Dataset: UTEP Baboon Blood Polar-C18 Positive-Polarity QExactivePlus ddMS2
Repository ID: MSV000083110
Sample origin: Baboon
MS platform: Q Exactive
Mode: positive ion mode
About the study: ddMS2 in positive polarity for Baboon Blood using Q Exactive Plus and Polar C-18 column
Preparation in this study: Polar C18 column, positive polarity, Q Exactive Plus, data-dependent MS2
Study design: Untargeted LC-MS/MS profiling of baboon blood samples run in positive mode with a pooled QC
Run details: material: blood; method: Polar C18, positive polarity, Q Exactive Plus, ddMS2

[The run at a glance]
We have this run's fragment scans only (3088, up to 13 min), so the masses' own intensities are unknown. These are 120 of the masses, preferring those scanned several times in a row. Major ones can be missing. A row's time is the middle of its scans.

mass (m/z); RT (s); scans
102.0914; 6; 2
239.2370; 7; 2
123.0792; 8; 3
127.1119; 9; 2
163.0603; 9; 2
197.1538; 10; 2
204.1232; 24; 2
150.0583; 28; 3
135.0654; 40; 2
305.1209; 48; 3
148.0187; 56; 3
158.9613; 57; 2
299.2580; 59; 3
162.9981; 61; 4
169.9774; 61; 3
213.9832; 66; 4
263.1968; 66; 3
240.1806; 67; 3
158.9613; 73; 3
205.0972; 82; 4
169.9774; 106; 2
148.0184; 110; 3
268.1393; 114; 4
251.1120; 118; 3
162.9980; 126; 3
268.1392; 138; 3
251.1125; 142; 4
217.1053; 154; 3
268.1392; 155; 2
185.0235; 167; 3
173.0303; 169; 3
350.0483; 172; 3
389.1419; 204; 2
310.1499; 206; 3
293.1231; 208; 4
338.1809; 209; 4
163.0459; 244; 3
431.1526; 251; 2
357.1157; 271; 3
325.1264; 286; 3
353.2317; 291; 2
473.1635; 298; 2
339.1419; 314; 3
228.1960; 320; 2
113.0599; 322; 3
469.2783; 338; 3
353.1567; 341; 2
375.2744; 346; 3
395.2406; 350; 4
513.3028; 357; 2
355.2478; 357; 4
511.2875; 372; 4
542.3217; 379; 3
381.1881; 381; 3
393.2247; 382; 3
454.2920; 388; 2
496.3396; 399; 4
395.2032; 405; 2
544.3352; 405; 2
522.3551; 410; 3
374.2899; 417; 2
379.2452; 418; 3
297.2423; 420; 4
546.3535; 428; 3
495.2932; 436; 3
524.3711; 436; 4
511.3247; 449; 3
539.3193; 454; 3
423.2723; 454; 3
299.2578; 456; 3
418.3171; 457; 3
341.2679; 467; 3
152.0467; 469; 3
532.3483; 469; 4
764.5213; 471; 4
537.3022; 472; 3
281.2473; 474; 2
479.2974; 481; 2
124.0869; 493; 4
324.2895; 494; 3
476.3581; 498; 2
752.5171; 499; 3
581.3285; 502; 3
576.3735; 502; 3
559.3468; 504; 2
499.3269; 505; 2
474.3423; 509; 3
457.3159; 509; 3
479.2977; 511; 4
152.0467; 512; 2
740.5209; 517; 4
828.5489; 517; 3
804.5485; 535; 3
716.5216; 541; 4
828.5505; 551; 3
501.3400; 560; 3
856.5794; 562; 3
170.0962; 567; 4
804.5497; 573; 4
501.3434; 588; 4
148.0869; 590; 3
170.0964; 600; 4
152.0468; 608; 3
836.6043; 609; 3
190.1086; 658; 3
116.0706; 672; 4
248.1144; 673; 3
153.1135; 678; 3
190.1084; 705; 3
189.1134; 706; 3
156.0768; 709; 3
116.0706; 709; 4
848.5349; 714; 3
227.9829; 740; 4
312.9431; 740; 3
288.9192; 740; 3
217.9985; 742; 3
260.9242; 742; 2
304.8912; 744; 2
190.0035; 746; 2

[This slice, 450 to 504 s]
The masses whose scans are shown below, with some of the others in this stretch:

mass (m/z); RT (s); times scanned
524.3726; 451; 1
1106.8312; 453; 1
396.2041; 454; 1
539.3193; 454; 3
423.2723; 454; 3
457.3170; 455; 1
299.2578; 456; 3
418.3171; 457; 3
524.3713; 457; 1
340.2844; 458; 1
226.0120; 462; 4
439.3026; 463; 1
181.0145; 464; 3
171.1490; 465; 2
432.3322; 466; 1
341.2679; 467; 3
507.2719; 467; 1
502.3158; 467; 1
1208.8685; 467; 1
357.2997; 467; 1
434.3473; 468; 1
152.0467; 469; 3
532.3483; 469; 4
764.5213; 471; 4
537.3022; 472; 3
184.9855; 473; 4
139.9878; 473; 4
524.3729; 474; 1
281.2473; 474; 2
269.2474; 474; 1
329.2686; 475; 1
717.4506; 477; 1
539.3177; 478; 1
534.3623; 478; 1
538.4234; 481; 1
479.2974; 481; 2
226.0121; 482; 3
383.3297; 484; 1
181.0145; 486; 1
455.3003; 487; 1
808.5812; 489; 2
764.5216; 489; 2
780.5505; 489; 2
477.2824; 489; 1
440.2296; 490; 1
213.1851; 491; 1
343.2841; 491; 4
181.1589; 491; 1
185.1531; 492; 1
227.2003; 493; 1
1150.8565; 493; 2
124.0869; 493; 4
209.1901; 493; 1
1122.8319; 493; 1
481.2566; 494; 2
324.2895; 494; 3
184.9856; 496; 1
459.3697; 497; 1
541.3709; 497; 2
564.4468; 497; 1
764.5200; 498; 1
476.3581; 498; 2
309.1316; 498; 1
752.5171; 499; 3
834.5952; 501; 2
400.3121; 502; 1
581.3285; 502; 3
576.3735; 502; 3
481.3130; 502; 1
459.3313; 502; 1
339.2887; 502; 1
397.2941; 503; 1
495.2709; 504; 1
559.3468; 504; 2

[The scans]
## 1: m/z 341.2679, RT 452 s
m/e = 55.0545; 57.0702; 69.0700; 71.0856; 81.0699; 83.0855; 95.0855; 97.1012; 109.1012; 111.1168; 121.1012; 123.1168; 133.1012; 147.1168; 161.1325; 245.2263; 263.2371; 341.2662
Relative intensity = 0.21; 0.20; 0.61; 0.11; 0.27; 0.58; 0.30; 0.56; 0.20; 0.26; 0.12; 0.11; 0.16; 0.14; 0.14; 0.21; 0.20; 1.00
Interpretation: By mass alone: 133.1012 C10H13+, 123.1168 C9H15+, 121.1012 C9H13+, 111.1168 C8H15+, 109.1012 C8H13+, 97.1012 C7H13+, 95.0855 C7H11+, 83.0855 C6H11+, 81.0699 C6H9+, 71.0856 C5H11+, 69.0700 C5H9+, 57.0702 C4H9+, 55.0545 C4H7+. No confident formula. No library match.

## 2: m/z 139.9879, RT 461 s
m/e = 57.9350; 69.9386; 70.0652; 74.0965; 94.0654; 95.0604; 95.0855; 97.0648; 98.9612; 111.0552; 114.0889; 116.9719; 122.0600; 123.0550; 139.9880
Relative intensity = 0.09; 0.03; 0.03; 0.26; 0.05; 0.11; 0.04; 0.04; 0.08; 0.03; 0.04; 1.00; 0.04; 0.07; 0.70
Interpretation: No confident formula. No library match.

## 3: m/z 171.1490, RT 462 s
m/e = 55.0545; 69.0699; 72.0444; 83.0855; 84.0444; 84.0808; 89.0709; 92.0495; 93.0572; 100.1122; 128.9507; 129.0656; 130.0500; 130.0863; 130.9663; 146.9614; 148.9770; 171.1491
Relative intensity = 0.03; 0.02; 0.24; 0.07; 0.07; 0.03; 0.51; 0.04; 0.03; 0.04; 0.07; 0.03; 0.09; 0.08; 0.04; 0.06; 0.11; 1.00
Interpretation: Ion C9H19N2O+, likely [M+H]+ of C9H18N2O; structure open. Confidence 0.89.
Chance of each structure for C9H18N2O [M+H]+:
  3-Cyclohexyl-1,1-dimethylurea, CN(C)C(=O)NC1CCCCC1 (0.14)
  not listed (0.86)
Assigned peaks:
  171.1491 C9H19N2O+ precursor
  100.1122 C6H14N+
  92.0495 C6H6N+
  89.0709 C3H9N2O+
  84.0808 C5H10N+
  84.0444 C4H6NO+
  83.0855 C6H11+
  72.0444 C3H6NO+
  55.0545 C4H7+

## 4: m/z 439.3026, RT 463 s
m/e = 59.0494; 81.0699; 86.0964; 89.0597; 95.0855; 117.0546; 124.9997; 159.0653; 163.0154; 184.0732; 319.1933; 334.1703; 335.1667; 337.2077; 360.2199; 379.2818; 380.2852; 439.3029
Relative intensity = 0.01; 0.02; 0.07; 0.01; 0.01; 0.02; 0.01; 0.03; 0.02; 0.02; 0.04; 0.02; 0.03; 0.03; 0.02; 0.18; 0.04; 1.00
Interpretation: Precursor loses C2H4O2 to 379.2818. By mass alone: 159.0653 C7H11O4+, 117.0546 C5H9O3+, 95.0855 C7H11+, 89.0597 C4H9O2+, 86.0964 C5H12N+, 81.0699 C6H9+, 59.0494 C3H7O+. No confident formula. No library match.

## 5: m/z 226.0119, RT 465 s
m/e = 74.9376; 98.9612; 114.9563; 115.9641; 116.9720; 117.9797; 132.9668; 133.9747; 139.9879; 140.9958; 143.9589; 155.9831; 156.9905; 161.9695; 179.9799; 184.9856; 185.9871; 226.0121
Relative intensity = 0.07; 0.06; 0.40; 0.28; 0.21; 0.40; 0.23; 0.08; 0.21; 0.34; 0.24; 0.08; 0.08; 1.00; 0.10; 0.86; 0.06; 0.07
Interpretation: Reads as inorganic or metal-containing ion. Confidence 0.80.

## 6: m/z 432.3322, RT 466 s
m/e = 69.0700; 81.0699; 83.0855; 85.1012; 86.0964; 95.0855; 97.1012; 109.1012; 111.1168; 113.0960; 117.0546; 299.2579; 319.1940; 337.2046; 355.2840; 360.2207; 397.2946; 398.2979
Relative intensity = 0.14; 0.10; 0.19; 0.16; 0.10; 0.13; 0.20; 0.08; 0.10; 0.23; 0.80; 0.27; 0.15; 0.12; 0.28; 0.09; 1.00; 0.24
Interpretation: Ion formula probably C23H46NO6+.
Assigned peaks:
  397.2946 C23H41O5+
  355.2840 C21H39O4+
  299.2579 C18H35O3+
  117.0546 C5H9O3+
  113.0960 C7H13O+
  111.1168 C8H15+
  109.1012 C8H13+
  97.1012 C7H13+
  95.0855 C7H11+
  85.1012 C6H13+
  83.0855 C6H11+
  81.0699 C6H9+
  69.0700 C5H9+

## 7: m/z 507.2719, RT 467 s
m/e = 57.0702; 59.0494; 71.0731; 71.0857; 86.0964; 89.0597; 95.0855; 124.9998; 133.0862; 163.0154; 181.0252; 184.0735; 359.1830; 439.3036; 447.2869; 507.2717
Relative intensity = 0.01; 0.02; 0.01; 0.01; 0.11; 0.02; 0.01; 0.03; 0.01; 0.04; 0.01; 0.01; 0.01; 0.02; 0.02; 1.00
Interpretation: By mass alone: 133.0862 C6H13O3+, 95.0855 C7H11+, 89.0597 C4H9O2+, 86.0964 C5H12N+, 71.0857 C5H11+, 59.0494 C3H7O+, 57.0702 C4H9+. Often a marker: 89.0597 (polyethylene glycol unit); isomers are possible. No confident formula. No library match.

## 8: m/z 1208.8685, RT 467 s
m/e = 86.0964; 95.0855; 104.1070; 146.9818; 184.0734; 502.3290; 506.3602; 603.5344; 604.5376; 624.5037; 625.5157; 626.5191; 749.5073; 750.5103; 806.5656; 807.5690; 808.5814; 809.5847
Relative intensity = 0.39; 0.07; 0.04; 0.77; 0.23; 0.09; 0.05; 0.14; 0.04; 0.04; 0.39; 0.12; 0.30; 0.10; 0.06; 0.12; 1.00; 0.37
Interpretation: By mass alone: 95.0855 C7H11+, 86.0964 C5H12N+. No confident formula. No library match.

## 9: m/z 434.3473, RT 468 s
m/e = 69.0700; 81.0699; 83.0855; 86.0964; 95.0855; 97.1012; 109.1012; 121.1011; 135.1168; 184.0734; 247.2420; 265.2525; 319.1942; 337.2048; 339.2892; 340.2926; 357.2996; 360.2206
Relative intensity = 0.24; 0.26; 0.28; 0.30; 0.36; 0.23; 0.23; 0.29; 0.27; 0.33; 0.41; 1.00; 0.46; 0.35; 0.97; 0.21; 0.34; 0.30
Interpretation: By mass alone: 135.1168 C10H15+, 121.1011 C9H13+, 109.1012 C8H13+, 97.1012 C7H13+, 95.0855 C7H11+, 86.0964 C5H12N+, 83.0855 C6H11+, 81.0699 C6H9+, 69.0700 C5H9+. No confident formula. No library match.

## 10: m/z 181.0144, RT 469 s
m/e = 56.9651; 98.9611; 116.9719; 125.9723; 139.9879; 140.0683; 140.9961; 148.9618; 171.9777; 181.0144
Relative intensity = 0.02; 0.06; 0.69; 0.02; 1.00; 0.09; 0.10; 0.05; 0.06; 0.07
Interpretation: Reads as inorganic or metal-containing ion. Confidence 0.80.

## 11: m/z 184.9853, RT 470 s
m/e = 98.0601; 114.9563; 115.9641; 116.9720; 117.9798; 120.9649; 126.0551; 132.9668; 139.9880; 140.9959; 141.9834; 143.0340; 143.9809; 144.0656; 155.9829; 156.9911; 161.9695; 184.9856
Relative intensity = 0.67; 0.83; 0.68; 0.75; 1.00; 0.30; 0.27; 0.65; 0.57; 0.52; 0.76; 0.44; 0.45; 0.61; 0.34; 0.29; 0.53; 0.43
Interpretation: Reads as inorganic or metal-containing ion. A better scan would help confirm this. Confidence 0.78.

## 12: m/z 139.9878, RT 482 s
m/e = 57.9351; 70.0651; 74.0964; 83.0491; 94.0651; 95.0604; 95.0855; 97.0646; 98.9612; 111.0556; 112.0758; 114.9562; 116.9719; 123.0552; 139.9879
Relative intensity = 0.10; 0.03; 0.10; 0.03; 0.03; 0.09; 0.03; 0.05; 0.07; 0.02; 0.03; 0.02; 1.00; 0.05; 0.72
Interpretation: Reads as inorganic or metal-containing ion. A better scan would help confirm this. Confidence 0.78.

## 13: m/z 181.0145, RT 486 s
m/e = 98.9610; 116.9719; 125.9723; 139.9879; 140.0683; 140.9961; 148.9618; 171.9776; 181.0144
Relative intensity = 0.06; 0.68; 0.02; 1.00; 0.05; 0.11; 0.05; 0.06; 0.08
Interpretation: Reads as inorganic or metal-containing ion. Confidence 0.80.

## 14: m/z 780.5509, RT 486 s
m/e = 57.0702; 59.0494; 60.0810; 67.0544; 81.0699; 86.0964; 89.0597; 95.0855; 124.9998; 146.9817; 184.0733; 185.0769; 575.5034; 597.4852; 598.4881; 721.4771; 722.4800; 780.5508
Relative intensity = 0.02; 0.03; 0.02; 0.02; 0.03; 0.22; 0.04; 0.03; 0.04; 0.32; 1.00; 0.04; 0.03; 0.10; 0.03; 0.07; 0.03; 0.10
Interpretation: Likely the lipid PC 36:5 (C44H78NO8P, [M+H]+). Confidence 0.81.
Assigned peaks:
  780.5508 C44H79NO8P+ precursor
  721.4771 C41H70O8P+
  184.0733 C5H15NO4P+
  124.9998 C2H6O4P+
  86.0964 C5H12N+

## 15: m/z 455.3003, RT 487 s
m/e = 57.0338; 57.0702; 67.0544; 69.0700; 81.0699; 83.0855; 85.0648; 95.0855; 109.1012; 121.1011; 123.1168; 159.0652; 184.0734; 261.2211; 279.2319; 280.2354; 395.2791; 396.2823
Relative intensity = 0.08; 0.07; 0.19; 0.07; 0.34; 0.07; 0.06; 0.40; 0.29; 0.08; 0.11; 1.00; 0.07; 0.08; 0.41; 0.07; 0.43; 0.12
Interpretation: Ion formula probably C25H43O7+.
Assigned peaks:
  395.2791 C23H39O5+
  279.2319 C18H31O2+
  261.2211 C18H29O+
  159.0652 C7H11O4+
  123.1168 C9H15+
  121.1011 C9H13+
  109.1012 C8H13+
  95.0855 C7H11+
  85.0648 C5H9O+
  83.0855 C6H11+
  81.0699 C6H9+
  69.0700 C5H9+
  67.0544 C5H7+
  57.0702 C4H9+
  57.0338 C3H5O+

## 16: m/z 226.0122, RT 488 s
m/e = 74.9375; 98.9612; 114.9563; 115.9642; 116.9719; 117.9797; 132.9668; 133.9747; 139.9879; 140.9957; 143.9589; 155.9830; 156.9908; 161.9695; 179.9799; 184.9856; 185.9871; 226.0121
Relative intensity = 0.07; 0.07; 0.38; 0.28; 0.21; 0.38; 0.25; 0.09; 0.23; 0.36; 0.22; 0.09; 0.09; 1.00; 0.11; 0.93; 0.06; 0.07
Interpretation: Reads as inorganic or metal-containing ion. Confidence 0.80.

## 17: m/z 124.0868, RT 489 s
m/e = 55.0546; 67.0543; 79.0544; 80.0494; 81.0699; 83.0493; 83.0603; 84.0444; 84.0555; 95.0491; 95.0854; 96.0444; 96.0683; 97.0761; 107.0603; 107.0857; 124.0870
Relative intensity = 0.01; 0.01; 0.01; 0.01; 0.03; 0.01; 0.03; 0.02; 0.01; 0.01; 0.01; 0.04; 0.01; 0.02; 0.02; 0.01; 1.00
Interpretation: Composition C6H10N3+; not identified further.

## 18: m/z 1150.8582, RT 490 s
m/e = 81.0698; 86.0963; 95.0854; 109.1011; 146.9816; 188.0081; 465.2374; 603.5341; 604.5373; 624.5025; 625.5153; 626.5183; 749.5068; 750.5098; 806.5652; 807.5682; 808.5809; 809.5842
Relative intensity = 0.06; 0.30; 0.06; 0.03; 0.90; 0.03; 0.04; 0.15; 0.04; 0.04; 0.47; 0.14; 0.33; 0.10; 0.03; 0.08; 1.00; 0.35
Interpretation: By mass alone: 95.0854 C7H11+, 86.0963 C5H12N+, 81.0698 C6H9+. No confident formula. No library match.

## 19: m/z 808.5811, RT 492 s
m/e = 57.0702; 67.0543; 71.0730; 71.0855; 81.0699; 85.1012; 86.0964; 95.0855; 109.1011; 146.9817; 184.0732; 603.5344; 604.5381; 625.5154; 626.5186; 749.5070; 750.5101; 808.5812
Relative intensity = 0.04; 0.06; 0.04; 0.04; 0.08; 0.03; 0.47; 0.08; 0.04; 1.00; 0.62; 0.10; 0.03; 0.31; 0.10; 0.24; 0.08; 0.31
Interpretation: Ion formula probably C44H84NNaO8P+. Confidence 0.77.
Assigned peaks:
  808.5812 C44H84NNaO8P+ precursor
  749.5070 C41H75NaO8P+
  146.9817 C2H5NaO4P+
  109.1011 C8H13+
  95.0855 C7H11+
  86.0964 C5H12N+
  81.0699 C6H9+
  71.0855 C5H11+
  67.0543 C5H7+
  57.0702 C4H9+

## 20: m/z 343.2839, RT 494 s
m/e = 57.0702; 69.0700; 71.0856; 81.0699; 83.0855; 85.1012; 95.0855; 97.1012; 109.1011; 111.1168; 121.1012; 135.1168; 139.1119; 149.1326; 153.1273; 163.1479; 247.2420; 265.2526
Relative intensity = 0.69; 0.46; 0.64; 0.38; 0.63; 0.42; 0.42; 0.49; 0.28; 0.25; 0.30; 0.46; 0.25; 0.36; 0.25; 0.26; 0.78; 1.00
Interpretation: Tentatively 9-acetyloxyoctadecanoic acid, CCCCCCCCCC(CCCCCCCC(=O)O)OC(C)=O or a related isomer (C20H38O4, [M+H]+). Confidence 0.52.
Chance of each structure for C20H38O4 [M+H]+:
  9-acetyloxyoctadecanoic acid, CCCCCCCCCC(CCCCCCCC(=O)O)OC(C)=O (0.05)
  12-acetyloxyoctadecanoic acid, CCCCCCC(CCCCCCCCCCC(=O)O)OC(C)=O (0.05)
  8-acetyloxyoctadecanoic acid, CCCCCCCCCCC(CCCCCCC(=O)O)OC(C)=O (0.05)
  10-acetyloxyoctadecanoic acid, CCCCCCCCC(CCCCCCCCC(=O)O)OC(C)=O (0.03)
  not listed (0.82)
Assigned peaks:
  265.2526 C18H33O+
  247.2420 C18H31+
  163.1479 C12H19+
  153.1273 C10H17O+
  149.1326 C11H17+
  139.1119 C9H15O+
  135.1168 C10H15+
  121.1012 C9H13+
  111.1168 C8H15+
  109.1011 C8H13+
  97.1012 C7H13+
  95.0855 C7H11+
  85.1012 C6H13+
  83.0855 C6H11+
  81.0699 C6H9+
  71.0856 C5H11+
  69.0700 C5H9+
  57.0702 C4H9+

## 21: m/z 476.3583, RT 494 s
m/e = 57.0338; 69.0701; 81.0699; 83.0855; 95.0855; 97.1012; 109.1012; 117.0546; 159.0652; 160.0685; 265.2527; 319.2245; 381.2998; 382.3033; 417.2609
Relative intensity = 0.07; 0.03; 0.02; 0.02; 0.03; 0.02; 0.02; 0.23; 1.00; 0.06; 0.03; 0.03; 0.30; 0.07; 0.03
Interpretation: Ion formula probably C25H50NO7+.
Assigned peaks:
  381.2998 C23H41O4+
  159.0652 C7H11O4+
  117.0546 C5H9O3+
  57.0338 C3H5O+

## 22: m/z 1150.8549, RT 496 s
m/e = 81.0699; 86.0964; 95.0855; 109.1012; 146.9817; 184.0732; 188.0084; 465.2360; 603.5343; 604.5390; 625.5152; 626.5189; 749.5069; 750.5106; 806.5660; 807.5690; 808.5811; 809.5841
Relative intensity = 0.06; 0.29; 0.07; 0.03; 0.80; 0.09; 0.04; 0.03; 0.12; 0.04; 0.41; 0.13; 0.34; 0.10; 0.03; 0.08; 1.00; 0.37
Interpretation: By mass alone: 95.0855 C7H11+, 86.0964 C5H12N+, 81.0699 C6H9+. No confident formula. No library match.

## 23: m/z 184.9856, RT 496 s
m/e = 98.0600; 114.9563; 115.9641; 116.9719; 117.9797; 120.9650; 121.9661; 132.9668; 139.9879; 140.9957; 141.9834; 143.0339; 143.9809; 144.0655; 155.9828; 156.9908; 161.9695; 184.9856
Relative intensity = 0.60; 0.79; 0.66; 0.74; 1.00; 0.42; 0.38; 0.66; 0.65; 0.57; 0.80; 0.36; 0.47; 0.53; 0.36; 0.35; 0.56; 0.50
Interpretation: Reads as inorganic or metal-containing ion. A better scan would help confirm this. Confidence 0.78.

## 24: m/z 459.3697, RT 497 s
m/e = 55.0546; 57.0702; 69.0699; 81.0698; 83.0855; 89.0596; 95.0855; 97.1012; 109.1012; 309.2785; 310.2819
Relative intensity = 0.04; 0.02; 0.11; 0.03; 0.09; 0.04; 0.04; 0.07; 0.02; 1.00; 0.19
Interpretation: A weak lead: FA 18:1 ester of tetraethylene glycol, C26H50O6, [M+H]+. Confidence 0.50.
Assigned peaks:
  309.2785 C20H37O2+
  97.1012 C7H13+
  83.0855 C6H11+
  69.0699 C5H9+
  55.0546 C4H7+

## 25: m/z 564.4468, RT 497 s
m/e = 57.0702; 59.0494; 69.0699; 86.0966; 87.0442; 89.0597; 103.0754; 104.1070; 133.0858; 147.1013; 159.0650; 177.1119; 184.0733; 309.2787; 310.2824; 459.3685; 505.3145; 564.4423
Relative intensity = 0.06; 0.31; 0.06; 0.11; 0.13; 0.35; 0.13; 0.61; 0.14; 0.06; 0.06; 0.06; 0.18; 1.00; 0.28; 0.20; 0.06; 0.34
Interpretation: Formula candidates: C30H62NO8+, score 0.70. If C30H62NO8+: assigned ions: 459.3685 C26H51O6+, 309.2787 C20H37O2+, 159.0650 C7H11O4+, 147.1013 C7H15O3+, 103.0754 C5H11O2+, 87.0442 C4H7O2+, 69.0699 C5H9+, 59.0494 C3H7O+, 57.0702 C4H9+. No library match.

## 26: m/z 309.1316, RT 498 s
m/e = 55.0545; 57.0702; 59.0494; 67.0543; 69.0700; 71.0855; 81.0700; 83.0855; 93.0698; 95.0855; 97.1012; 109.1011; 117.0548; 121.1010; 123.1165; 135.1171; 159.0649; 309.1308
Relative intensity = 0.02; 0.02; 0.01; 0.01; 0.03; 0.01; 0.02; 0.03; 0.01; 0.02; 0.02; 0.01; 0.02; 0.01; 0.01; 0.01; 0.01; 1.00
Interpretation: Ion formula probably C14H22NaO6+. A better scan would help confirm this. Confidence 0.69.
Assigned peaks:
  309.1308 C14H22NaO6+ precursor
  159.0649 C7H11O4+
  135.1171 C10H15+
  123.1165 C9H15+
  121.1010 C9H13+
  117.0548 C5H9O3+
  109.1011 C8H13+
  97.1012 C7H13+
  95.0855 C7H11+
  93.0698 C7H9+
  83.0855 C6H11+
  81.0700 C6H9+
  71.0855 C5H11+
  69.0700 C5H9+
  67.0543 C5H7+
  59.0494 C3H7O+
  57.0702 C4H9+
  55.0545 C4H7+

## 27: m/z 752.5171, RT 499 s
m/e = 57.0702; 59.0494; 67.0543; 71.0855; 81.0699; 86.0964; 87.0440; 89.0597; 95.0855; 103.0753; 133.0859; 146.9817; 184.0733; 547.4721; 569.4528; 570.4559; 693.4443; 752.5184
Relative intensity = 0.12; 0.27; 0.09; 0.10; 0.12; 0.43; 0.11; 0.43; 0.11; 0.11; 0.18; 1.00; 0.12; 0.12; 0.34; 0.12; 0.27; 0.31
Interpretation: A weak lead: PC 32:2, C40H76NO8P, [M+Na]+. A better scan would help confirm this. Confidence 0.60.
Assigned peaks:
  752.5184 C40H76NNaO8P+ precursor
  693.4443 C37H67NaO8P+
  146.9817 C2H5NaO4P+
  103.0753 C5H11O2+
  95.0855 C7H11+
  87.0440 C4H7O2+
  86.0964 C5H12N+
  81.0699 C6H9+
  71.0855 C5H11+
  67.0543 C5H7+
  59.0494 C3H7O+
  57.0702 C4H9+

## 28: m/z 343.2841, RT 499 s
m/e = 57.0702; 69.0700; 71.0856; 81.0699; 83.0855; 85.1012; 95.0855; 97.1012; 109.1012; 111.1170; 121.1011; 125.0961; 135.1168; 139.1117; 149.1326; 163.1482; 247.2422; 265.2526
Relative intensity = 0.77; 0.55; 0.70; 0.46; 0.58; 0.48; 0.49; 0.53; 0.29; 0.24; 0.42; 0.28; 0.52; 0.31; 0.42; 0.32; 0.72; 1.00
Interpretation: Tentatively 9-acetyloxyoctadecanoic acid, CCCCCCCCCC(CCCCCCCC(=O)O)OC(C)=O or a related isomer (C20H38O4, [M+H]+). Confidence 0.52.
Chance of each structure for C20H38O4 [M+H]+:
  9-acetyloxyoctadecanoic acid, CCCCCCCCCC(CCCCCCCC(=O)O)OC(C)=O (0.05)
  12-acetyloxyoctadecanoic acid, CCCCCCC(CCCCCCCCCCC(=O)O)OC(C)=O (0.05)
  8-acetyloxyoctadecanoic acid, CCCCCCCCCCC(CCCCCCC(=O)O)OC(C)=O (0.05)
  10-acetyloxyoctadecanoic acid, CCCCCCCCC(CCCCCCCCC(=O)O)OC(C)=O (0.03)
  not listed (0.82)
Assigned peaks:
  265.2526 C18H33O+
  247.2422 C18H31+
  163.1482 C12H19+
  149.1326 C11H17+
  139.1117 C9H15O+
  135.1168 C10H15+
  125.0961 C8H13O+
  121.1011 C9H13+
  111.1170 C8H15+
  109.1012 C8H13+
  97.1012 C7H13+
  95.0855 C7H11+
  85.1012 C6H13+
  83.0855 C6H11+
  81.0699 C6H9+
  71.0856 C5H11+
  69.0700 C5H9+
  57.0702 C4H9+

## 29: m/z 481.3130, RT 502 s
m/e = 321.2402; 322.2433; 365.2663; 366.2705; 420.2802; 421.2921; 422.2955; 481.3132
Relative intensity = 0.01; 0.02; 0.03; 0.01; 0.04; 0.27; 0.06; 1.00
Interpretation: Tentatively CCCCCCCCCCCCCCCC(CC(=O)OC(CO)COC(C)=O)OC(C)=O or a related isomer (C25H46O7, [M+Na]+). Confidence 0.51.
Chance of each structure for C25H46O7 [M+Na]+:
  CCCCCCCCCCCCCCCC(CC(=O)OC(CO)COC(C)=O)OC(C)=O (0.16)
  not listed (0.84)
Assigned peaks:
  481.3132 C25H46NaO7+ precursor
  421.2921 C23H42NaO5+
  365.2663 C20H38NaO4+

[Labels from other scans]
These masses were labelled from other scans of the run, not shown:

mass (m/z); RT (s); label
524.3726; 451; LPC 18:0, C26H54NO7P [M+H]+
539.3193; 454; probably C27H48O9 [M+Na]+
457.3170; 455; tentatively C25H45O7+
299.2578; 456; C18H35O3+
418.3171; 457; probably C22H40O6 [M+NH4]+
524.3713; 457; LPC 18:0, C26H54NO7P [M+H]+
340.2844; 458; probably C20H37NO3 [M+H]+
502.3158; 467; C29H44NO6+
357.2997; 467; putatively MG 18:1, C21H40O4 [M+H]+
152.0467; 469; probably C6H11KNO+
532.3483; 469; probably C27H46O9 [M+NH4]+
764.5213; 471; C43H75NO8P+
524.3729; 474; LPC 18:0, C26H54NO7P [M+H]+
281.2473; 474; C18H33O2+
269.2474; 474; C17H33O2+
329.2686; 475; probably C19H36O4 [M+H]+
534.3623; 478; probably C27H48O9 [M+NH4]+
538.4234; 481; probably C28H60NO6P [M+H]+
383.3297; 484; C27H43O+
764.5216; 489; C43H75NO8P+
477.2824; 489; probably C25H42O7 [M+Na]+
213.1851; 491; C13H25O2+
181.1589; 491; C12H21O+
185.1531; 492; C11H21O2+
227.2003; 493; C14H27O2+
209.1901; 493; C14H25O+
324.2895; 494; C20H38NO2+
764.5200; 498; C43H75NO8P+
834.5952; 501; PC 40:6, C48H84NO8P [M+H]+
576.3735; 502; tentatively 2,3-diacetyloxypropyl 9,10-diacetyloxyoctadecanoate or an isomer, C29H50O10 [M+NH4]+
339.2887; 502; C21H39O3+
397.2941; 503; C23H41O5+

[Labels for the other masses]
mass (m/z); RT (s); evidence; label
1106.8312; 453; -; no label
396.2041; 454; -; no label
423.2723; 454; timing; probably [M+Na]+ of the molecule that gives 418.3171 (C22H40O6)
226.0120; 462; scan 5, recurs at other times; probably an inorganic or metal-containing ion (perhaps background, or a peak's tail)
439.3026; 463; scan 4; no label
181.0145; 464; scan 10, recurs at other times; probably an inorganic or metal-containing ion (perhaps background, or a peak's tail)
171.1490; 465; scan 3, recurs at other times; probably C9H18N2O [M+H]+ (perhaps background, or a peak's tail)
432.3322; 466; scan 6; tentatively C23H46NO6+
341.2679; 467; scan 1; no label
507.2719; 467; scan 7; no label
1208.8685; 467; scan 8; no label
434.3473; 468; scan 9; no label
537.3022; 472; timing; probably [M+Na]+ of the molecule that gives 532.3483 (C27H46O9)
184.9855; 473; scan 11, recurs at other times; probably an inorganic or metal-containing ion (perhaps background, or a peak's tail)
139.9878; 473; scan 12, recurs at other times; probably an inorganic or metal-containing ion (perhaps background, or a peak's tail)
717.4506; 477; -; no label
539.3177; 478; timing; probably [M+Na]+ of the molecule that gives 534.3623 (C27H48O9)
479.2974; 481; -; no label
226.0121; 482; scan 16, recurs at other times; probably an inorganic or metal-containing ion (perhaps background, or a peak's tail)
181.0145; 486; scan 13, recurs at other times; probably an inorganic or metal-containing ion (perhaps background, or a peak's tail)
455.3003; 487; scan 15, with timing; probably [M+H]+ of the molecule that gives 477.2824 (C25H42O7)
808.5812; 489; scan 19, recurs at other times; tentatively C44H84NNaO8P+ (perhaps background, or a peak's tail)
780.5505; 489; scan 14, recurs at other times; likely PC 36:5, C44H78NO8P [M+H]+ (perhaps background, or a peak's tail)
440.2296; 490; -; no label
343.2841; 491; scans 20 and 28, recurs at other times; tentatively 9-acetyloxyoctadecanoic acid or an isomer, C20H38O4 [M+H]+ (perhaps background, or a peak's tail)
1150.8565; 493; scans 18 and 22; no label
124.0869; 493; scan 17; probably C6H10N3+
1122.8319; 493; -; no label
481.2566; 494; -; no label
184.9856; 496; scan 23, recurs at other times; probably an inorganic or metal-containing ion (perhaps background, or a peak's tail)
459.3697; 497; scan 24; tentatively FA 18:1 ester of tetraethylene glycol, C26H50O6 [M+H]+, usually a lab contaminant
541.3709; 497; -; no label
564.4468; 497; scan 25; no label
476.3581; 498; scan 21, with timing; probably [M+NH4]+ of the molecule that gives 481.3130 (C25H46O7)
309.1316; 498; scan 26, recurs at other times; tentatively C14H22NaO6+ (perhaps background, or a peak's tail)
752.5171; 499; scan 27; tentatively PC 32:2, C40H76NO8P [M+Na]+
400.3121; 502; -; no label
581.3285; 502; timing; probably [M+Na]+ of the molecule that gives 576.3735 (C29H50O10)
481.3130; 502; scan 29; tentatively CCCCCCCCCCCCCCCC(CC(=O)OC(CO)COC(C)=O)OC(C)=O or an isomer, C25H46O7 [M+Na]+
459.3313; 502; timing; probably [M+H]+ of the molecule that gives 481.3130 (C25H46O7)
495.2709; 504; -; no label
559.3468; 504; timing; probably [M+H]+ of the molecule that gives 576.3735 (C29H50O10)

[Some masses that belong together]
- At 457 s, 2 masses probably come from one molecule, C22H40O6: 418.3171 [M+NH4]+ and 423.2723 [M+Na]+.
- At 469 s, 2 masses probably come from one molecule, C27H46O9: 532.3483 [M+NH4]+ and 537.3022 [M+Na]+.
- At 478 s, 2 masses probably come from one molecule, C27H48O9: 534.3623 [M+NH4]+ and 539.3177 [M+Na]+.
- At 489 s, 2 masses probably come from one molecule, C25H42O7: 477.2824 [M+Na]+ and 455.3003 [M+H]+.
- At 502 s, 3 masses probably come from one molecule, tentatively 2,3-diacetyloxypropyl 9,10-diacetyloxyoctadecanoate or an isomer (C29H50O10): 576.3735 [M+NH4]+, 559.3468 [M+H]+ and 581.3285 [M+Na]+.
- At 502 s, 3 masses probably come from one molecule, tentatively CCCCCCCCCCCCCCCC(CC(=O)OC(CO)COC(C)=O)OC(C)=O or an isomer (C25H46O7): 481.3130 [M+Na]+, 459.3313 [M+H]+ and 476.3581 [M+NH4]+.